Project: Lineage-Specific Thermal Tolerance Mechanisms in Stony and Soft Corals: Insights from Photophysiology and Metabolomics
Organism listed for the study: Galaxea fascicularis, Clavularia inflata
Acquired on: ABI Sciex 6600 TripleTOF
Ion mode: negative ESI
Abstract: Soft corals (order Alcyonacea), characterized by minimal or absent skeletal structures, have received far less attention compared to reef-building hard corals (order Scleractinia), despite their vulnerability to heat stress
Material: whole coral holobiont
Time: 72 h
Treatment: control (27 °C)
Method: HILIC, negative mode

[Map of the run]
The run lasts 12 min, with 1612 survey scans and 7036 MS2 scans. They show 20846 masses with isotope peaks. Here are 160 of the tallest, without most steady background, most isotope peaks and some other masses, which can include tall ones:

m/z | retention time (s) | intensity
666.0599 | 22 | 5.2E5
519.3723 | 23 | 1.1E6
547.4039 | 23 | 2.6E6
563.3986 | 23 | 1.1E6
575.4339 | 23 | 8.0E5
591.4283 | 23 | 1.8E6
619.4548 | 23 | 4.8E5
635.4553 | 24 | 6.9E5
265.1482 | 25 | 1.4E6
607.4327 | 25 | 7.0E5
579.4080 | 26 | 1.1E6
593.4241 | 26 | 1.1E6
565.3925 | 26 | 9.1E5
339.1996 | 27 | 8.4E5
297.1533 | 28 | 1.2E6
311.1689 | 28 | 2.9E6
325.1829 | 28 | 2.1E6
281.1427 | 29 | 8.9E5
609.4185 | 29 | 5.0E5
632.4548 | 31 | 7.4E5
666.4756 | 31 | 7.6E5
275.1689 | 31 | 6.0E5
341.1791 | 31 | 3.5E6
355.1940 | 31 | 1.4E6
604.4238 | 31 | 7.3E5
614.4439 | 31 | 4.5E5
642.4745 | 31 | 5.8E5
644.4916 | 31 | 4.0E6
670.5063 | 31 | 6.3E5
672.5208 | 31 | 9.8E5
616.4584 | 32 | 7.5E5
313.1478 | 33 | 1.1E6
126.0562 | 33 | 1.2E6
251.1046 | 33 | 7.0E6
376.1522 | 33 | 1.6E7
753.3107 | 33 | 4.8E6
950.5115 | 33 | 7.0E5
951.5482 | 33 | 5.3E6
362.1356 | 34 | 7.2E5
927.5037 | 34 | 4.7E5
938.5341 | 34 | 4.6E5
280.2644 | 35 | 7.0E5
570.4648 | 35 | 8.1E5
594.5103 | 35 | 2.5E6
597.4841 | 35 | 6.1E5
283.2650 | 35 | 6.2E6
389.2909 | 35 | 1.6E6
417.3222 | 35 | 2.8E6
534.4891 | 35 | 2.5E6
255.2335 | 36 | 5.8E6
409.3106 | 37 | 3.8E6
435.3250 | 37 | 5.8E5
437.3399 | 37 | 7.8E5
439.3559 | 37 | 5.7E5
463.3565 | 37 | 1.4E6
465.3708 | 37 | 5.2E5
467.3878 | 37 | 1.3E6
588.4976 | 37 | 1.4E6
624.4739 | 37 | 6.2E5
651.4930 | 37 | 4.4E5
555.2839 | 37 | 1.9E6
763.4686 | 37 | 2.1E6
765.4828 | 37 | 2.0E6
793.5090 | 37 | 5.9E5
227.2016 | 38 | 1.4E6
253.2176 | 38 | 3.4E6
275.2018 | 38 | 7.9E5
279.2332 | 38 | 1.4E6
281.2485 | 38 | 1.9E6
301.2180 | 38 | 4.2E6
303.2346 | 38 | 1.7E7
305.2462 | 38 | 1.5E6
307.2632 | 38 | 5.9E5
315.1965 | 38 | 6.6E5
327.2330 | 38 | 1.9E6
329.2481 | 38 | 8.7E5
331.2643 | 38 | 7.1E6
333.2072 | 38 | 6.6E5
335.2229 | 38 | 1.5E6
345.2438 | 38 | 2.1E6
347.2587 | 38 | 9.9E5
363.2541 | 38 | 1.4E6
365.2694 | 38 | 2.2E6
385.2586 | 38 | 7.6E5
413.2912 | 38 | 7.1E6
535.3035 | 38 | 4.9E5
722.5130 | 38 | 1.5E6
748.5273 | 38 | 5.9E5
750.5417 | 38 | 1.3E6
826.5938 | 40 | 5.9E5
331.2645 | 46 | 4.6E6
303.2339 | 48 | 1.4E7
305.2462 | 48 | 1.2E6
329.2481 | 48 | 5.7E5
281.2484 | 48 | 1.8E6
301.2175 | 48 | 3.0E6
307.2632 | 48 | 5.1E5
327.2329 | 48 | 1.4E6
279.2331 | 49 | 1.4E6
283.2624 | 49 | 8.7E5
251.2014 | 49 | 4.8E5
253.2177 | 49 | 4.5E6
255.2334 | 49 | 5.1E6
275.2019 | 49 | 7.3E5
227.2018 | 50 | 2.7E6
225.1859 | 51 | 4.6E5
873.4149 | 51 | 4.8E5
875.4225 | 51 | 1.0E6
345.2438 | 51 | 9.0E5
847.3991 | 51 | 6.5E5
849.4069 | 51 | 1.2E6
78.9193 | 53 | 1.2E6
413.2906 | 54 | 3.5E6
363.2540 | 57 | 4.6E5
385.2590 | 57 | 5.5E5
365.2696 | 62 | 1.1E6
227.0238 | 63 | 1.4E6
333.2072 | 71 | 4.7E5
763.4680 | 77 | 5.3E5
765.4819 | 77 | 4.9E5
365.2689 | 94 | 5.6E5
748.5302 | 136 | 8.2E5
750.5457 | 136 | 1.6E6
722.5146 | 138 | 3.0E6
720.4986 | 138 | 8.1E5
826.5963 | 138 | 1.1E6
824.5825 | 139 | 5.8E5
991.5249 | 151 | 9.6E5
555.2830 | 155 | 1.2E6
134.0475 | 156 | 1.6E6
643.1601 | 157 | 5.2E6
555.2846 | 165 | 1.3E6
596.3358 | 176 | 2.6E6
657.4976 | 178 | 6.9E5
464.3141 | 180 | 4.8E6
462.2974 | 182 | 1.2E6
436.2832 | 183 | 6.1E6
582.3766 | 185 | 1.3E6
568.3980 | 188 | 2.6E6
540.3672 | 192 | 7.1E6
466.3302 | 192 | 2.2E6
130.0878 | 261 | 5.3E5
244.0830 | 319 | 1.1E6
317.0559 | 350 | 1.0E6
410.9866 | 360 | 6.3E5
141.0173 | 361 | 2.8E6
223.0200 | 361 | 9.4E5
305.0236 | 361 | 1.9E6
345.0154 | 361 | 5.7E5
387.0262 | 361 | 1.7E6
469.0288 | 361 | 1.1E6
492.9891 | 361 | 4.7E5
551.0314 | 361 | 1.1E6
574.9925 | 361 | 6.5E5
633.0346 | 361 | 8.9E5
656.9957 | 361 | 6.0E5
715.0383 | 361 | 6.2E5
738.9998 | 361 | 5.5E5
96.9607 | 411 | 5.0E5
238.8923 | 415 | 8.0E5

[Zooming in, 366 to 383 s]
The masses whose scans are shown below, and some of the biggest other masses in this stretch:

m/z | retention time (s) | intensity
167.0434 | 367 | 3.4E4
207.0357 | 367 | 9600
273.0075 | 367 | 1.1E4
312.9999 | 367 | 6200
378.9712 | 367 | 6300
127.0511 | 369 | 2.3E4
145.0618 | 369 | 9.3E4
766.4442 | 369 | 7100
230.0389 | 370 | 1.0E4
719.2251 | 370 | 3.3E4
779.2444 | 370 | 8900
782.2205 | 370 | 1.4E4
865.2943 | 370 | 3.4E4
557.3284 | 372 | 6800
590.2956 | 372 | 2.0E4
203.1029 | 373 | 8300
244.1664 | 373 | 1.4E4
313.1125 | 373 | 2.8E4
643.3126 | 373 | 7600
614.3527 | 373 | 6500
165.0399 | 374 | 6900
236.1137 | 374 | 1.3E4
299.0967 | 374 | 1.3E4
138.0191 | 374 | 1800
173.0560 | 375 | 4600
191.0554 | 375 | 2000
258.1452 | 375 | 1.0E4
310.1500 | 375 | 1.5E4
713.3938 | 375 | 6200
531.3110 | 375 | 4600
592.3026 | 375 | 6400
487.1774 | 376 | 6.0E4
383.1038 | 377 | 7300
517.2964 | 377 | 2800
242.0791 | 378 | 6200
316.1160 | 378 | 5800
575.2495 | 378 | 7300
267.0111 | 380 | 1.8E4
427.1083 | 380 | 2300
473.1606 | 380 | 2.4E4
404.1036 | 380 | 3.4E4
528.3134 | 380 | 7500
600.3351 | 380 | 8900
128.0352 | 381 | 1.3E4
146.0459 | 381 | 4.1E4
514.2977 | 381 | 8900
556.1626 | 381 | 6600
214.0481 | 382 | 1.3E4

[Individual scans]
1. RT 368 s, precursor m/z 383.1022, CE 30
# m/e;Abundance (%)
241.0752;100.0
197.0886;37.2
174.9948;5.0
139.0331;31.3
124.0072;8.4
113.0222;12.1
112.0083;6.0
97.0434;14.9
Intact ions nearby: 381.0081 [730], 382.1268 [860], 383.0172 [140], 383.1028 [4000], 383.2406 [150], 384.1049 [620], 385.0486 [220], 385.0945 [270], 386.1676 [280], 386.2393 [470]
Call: Formula candidates: C15H19N4O6S- 0.63. If right, neutral C15H20N4O6S, [M-H]-. If C15H19N4O6S-: assigned product ions: 197.0886 C4H13N4O5-, 139.0331 C6H7N2S-, 124.0072 C2H6NO3S-, 112.0083 CH6NO3S-.

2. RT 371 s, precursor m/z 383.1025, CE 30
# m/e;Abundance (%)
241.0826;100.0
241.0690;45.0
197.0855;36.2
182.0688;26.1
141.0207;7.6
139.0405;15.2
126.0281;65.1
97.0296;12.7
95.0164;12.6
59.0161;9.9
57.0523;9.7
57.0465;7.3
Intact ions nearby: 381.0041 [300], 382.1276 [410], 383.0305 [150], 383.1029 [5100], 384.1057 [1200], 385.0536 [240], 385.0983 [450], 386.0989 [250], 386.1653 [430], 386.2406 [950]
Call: Formula candidates: C15H19N4O6S- 0.69. If right, neutral C15H20N4O6S, [M-H]-. If C15H19N4O6S-: fragments: 241.0826 C10H13N2O5-, 139.0405 C7H7O3-, 97.0296 C5H5O2-, 95.0164 C2H7O2S-, 57.0465 C2H5N2-.

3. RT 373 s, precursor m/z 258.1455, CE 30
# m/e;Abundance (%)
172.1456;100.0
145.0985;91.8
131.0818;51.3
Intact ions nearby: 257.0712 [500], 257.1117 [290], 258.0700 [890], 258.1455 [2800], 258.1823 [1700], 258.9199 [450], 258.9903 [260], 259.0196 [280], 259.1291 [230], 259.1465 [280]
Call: C11H20N3O4-; most likely C11H21N3O4 as [M-H]-. No structure assigned. The spectrum may be mixed.
Candidates for C11H21N3O4 [M-H]-, with the chance of each: 0.10 CC(=O)NC(C)C(=O)NC(CCCCN)C(=O)O (in silico); 0.09 Hydroxyprolyl-Lysine, NCCCCC(NC(=O)C1CC(O)CN1)C(=O)O; 0.81 something else
Peak assignments: 131.0818 C5H11N2O2-; 145.0985 C6H13N2O2-; 172.1456 C8H18N3O-

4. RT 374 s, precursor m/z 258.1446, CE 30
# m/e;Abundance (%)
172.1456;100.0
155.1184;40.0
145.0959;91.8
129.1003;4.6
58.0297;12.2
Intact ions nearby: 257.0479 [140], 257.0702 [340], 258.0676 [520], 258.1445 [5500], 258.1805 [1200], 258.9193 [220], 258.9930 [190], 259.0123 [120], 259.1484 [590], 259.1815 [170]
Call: Best ion formula, uncertain: C11H20N3O4-. This scan alone may not settle the call.
Candidates for C11H21N3O4 [M-H]-, with the chance of each: 0.08 CC(=O)NC(C)C(=O)NC(CCCCN)C(=O)O (in silico); 0.03 Hydroxyprolyl-Lysine, NCCCCC(NC(=O)C1CC(O)CN1)C(=O)O; 0.89 something else
Peak assignments: 58.0297 C2H4NO-; 155.1184 C8H15N2O-; 172.1456 C8H18N3O-

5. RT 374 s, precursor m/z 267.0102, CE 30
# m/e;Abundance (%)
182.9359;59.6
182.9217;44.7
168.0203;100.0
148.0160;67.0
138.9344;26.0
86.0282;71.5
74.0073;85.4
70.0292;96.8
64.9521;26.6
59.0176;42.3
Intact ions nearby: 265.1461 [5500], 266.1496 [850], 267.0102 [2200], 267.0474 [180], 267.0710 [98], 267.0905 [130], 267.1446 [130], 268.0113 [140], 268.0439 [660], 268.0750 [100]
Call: Ion formula C7H11N2O5S2-; adduct and structure open. This scan alone may not settle the call.

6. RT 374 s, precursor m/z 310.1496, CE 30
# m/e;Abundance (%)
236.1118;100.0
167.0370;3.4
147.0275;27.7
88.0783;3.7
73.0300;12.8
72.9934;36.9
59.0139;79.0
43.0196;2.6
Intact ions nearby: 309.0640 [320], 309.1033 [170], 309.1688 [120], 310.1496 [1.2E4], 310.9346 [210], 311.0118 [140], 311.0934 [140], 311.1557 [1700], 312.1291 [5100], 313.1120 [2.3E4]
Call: Small ions: 73.0300 C3H5O2-, 72.9934 C2HO3-, 59.0139 C2H3O2-. Formula candidates: C16H24NO3S- 0.18.

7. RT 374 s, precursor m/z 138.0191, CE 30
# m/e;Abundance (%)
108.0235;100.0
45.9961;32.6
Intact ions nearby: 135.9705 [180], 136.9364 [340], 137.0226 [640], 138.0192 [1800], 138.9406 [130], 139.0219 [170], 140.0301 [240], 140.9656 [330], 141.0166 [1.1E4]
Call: Ion formula C6H4NO3-; adduct and structure open. This scan alone may not settle the call. Much of the strong signal is not assigned to this ion.

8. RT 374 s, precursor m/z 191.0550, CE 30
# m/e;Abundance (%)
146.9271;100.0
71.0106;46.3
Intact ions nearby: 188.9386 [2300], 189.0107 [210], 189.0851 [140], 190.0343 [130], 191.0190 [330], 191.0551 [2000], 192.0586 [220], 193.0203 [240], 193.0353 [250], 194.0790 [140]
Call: Best ion formula, uncertain: C7H11O6-. This scan alone may not settle the call. Much of the strong signal is not assigned to this ion.

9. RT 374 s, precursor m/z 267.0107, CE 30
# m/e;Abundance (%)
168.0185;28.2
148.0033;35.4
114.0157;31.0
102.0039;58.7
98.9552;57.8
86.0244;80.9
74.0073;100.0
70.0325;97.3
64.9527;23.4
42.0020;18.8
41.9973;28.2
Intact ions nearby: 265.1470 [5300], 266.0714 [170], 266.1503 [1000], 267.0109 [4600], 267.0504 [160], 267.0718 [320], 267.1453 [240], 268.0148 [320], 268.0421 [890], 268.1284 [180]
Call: Ion formula C7H11N2O5S2-; adduct and structure open. This scan alone may not settle the call.

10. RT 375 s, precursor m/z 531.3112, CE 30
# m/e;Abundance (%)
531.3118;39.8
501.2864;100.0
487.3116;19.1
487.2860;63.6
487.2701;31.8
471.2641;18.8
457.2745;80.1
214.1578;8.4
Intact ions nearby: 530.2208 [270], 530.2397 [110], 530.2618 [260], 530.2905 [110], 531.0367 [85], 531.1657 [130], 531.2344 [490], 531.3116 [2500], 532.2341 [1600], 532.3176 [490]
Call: Formula candidates: C26H47N2O7S- 0.35.

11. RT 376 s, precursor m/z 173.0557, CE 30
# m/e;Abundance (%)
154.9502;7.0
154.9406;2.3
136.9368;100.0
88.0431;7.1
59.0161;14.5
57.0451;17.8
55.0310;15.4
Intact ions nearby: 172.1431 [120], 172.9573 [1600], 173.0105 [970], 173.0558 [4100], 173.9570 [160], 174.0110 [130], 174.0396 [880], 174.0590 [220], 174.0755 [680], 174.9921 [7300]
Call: Small ions: 57.0451 C2H5N2-, 55.0310 C2H3N2-.

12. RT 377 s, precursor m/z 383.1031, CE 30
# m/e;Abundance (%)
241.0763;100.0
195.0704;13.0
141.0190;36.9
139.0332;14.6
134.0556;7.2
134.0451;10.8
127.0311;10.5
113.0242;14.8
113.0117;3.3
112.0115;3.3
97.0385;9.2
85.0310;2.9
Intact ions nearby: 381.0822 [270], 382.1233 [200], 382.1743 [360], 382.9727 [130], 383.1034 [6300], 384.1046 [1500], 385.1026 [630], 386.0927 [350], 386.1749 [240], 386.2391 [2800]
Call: Best ion formula, uncertain: C14H16N5O8-. What was isolated is the M+1 isotope of that ion.

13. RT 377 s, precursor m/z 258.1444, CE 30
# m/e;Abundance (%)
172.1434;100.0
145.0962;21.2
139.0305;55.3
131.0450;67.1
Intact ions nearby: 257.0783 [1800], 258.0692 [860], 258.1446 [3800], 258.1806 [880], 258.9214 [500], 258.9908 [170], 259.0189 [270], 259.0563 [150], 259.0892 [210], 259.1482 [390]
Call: Best ion formula, uncertain: C11H20N3O4-. This scan alone may not settle the call.

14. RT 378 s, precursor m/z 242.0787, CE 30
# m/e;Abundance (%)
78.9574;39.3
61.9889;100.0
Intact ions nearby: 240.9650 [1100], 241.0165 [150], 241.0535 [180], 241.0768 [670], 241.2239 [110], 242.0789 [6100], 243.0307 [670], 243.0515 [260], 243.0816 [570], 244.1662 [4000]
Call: Ion formula C7H17NO6P-; adduct and structure open. This scan alone may not settle the call.

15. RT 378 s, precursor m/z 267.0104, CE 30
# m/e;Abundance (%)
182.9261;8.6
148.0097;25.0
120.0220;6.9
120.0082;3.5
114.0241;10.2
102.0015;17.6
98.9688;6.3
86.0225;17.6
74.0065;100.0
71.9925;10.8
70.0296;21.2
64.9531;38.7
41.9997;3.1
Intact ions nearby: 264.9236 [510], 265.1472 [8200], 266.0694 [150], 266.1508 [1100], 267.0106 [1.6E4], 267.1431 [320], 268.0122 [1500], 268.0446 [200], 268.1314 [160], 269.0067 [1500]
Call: C7H11N2O5S2-; most likely C7H12N2O5S2 as [M-H]-. No structure assigned.
Candidates for C7H12N2O5S2 [M-H]-, with the chance of each: 0.17 NC(CSSCC(NC=O)C(=O)O)C(=O)O (in silico); 0.05 NC(CSSCC(N)(C=O)C(=O)O)C(=O)O; 0.04 NC(CSSC(C=O)C(N)C(=O)O)C(=O)O; 0.74 something else
Peak assignments: 64.9531 HS2-; 70.0296 C3H4NO-; 74.0065 C2H4NS-; 102.0015 C3H4NOS-

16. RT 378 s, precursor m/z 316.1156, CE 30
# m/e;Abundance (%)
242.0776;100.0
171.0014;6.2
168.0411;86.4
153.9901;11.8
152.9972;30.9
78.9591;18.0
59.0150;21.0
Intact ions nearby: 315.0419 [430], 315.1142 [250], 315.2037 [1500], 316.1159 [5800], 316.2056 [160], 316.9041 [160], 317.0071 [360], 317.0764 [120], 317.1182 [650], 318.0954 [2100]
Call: Best ion formula, uncertain: C10H23NO8P-. This spectrum alone may not be enough to confirm it.

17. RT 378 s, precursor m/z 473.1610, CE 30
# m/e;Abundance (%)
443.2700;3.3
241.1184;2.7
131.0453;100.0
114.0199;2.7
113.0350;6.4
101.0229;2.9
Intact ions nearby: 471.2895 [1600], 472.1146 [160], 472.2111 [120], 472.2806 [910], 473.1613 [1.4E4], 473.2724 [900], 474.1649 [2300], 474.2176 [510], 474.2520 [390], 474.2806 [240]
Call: Small ions: 113.0350 C4H5N2O2-. Formula candidates: C21H25N6O5S- 0.08.

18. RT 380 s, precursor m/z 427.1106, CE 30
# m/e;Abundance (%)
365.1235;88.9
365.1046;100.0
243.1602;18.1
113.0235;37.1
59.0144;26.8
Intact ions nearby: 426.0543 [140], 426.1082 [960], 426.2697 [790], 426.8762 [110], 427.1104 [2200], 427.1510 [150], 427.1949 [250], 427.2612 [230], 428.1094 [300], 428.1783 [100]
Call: Small ions: 113.0235 C5H5O3-, 59.0144 C2H3O2-.

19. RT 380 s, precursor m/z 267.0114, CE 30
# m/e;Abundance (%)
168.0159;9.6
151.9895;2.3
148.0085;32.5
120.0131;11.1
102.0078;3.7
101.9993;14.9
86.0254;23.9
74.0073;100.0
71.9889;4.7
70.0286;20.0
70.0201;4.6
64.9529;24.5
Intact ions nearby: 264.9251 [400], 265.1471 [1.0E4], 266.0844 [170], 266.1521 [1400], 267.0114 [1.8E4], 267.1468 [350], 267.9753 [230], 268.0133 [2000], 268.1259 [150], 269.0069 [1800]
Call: C7H11N2O5S2-; most likely C7H12N2O5S2 as [M-H]-. No structure assigned.
Candidates for C7H12N2O5S2 [M-H]-, with the chance of each: 0.17 NC(CSSCC(NC=O)C(=O)O)C(=O)O (in silico); 0.05 NC(CSSCC(N)(C=O)C(=O)O)C(=O)O; 0.04 NC(CSSC(C=O)C(N)C(=O)O)C(=O)O; 0.74 something else
Peak assignments: 64.9529 HS2-; 74.0073 C2H4NS-; 86.0254 C3H4NO2-; 120.0131 C3H6NO2S-; 168.0159 C4H10NO2S2-

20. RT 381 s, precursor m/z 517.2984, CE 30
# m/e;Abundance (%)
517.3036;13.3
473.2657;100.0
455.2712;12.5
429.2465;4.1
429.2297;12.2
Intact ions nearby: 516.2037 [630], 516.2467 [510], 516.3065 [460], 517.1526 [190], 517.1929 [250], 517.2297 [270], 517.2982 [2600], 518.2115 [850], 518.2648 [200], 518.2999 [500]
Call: Best ion formula, uncertain: C22H41N6O8-. Another ion of the same compound would help confirm this.

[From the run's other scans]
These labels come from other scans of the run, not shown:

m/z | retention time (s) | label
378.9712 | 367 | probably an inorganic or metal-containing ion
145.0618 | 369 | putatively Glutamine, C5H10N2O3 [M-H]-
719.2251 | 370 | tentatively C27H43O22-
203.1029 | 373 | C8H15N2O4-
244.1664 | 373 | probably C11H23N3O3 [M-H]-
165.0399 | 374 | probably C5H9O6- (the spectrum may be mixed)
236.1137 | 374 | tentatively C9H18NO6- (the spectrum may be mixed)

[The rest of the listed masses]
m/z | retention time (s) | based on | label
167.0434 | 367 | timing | probably [M+Na-2H]- of the molecule that gives 145.0618 (putatively Glutamine)
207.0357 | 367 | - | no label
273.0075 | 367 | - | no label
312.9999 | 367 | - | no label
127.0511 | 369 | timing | probably [M-H-H2O]- of the molecule that gives 145.0618 (putatively Glutamine)
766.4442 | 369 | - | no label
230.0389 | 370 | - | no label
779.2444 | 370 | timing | probably [M+CH3COO]- of the molecule that gives 719.2251 (tentatively C27H44O22)
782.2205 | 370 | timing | probably [M+NO3]- of the molecule that gives 719.2251 (tentatively C27H44O22)
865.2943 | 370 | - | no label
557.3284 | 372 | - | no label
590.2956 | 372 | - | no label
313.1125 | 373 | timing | probably [2M+Na-2H]- of the molecule that gives 145.0618 (putatively Glutamine)
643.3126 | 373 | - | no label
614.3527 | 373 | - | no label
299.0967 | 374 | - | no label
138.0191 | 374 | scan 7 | probably C6H4NO3- (the spectrum may be mixed)
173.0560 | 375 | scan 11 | no label
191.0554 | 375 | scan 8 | tentatively C7H11O6- (the spectrum may be mixed)
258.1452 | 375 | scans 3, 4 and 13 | probably C11H21N3O4 [M-H]- (the spectrum may be mixed)
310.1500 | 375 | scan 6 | no label
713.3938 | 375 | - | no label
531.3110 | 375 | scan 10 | no label
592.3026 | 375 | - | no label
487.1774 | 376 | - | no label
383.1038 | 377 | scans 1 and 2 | no label
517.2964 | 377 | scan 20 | tentatively C22H41N6O8-
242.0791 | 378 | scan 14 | probably C7H17NO6P-
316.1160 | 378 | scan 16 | tentatively C10H23NO8P-
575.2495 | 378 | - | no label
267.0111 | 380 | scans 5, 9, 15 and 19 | probably C7H12N2O5S2 [M-H]-
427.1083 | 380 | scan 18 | no label
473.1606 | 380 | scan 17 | no label
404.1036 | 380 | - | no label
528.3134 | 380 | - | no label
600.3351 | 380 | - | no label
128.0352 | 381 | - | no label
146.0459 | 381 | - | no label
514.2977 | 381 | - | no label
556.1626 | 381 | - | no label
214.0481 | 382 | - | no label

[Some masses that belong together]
- At 369 s, 4 masses probably come from one molecule, putatively Glutamine (C5H10N2O3): 145.0618 [M-H]-, 167.0434 [M+Na-2H]-, 127.0511 [M-H-H2O]- and 313.1125 [2M+Na-2H]-.
- At 370 s, 3 masses probably come from one molecule, C27H44O22: 719.2251 [M-H]-, 779.2444 [M+CH3COO]- and 782.2205 [M+NO3]-.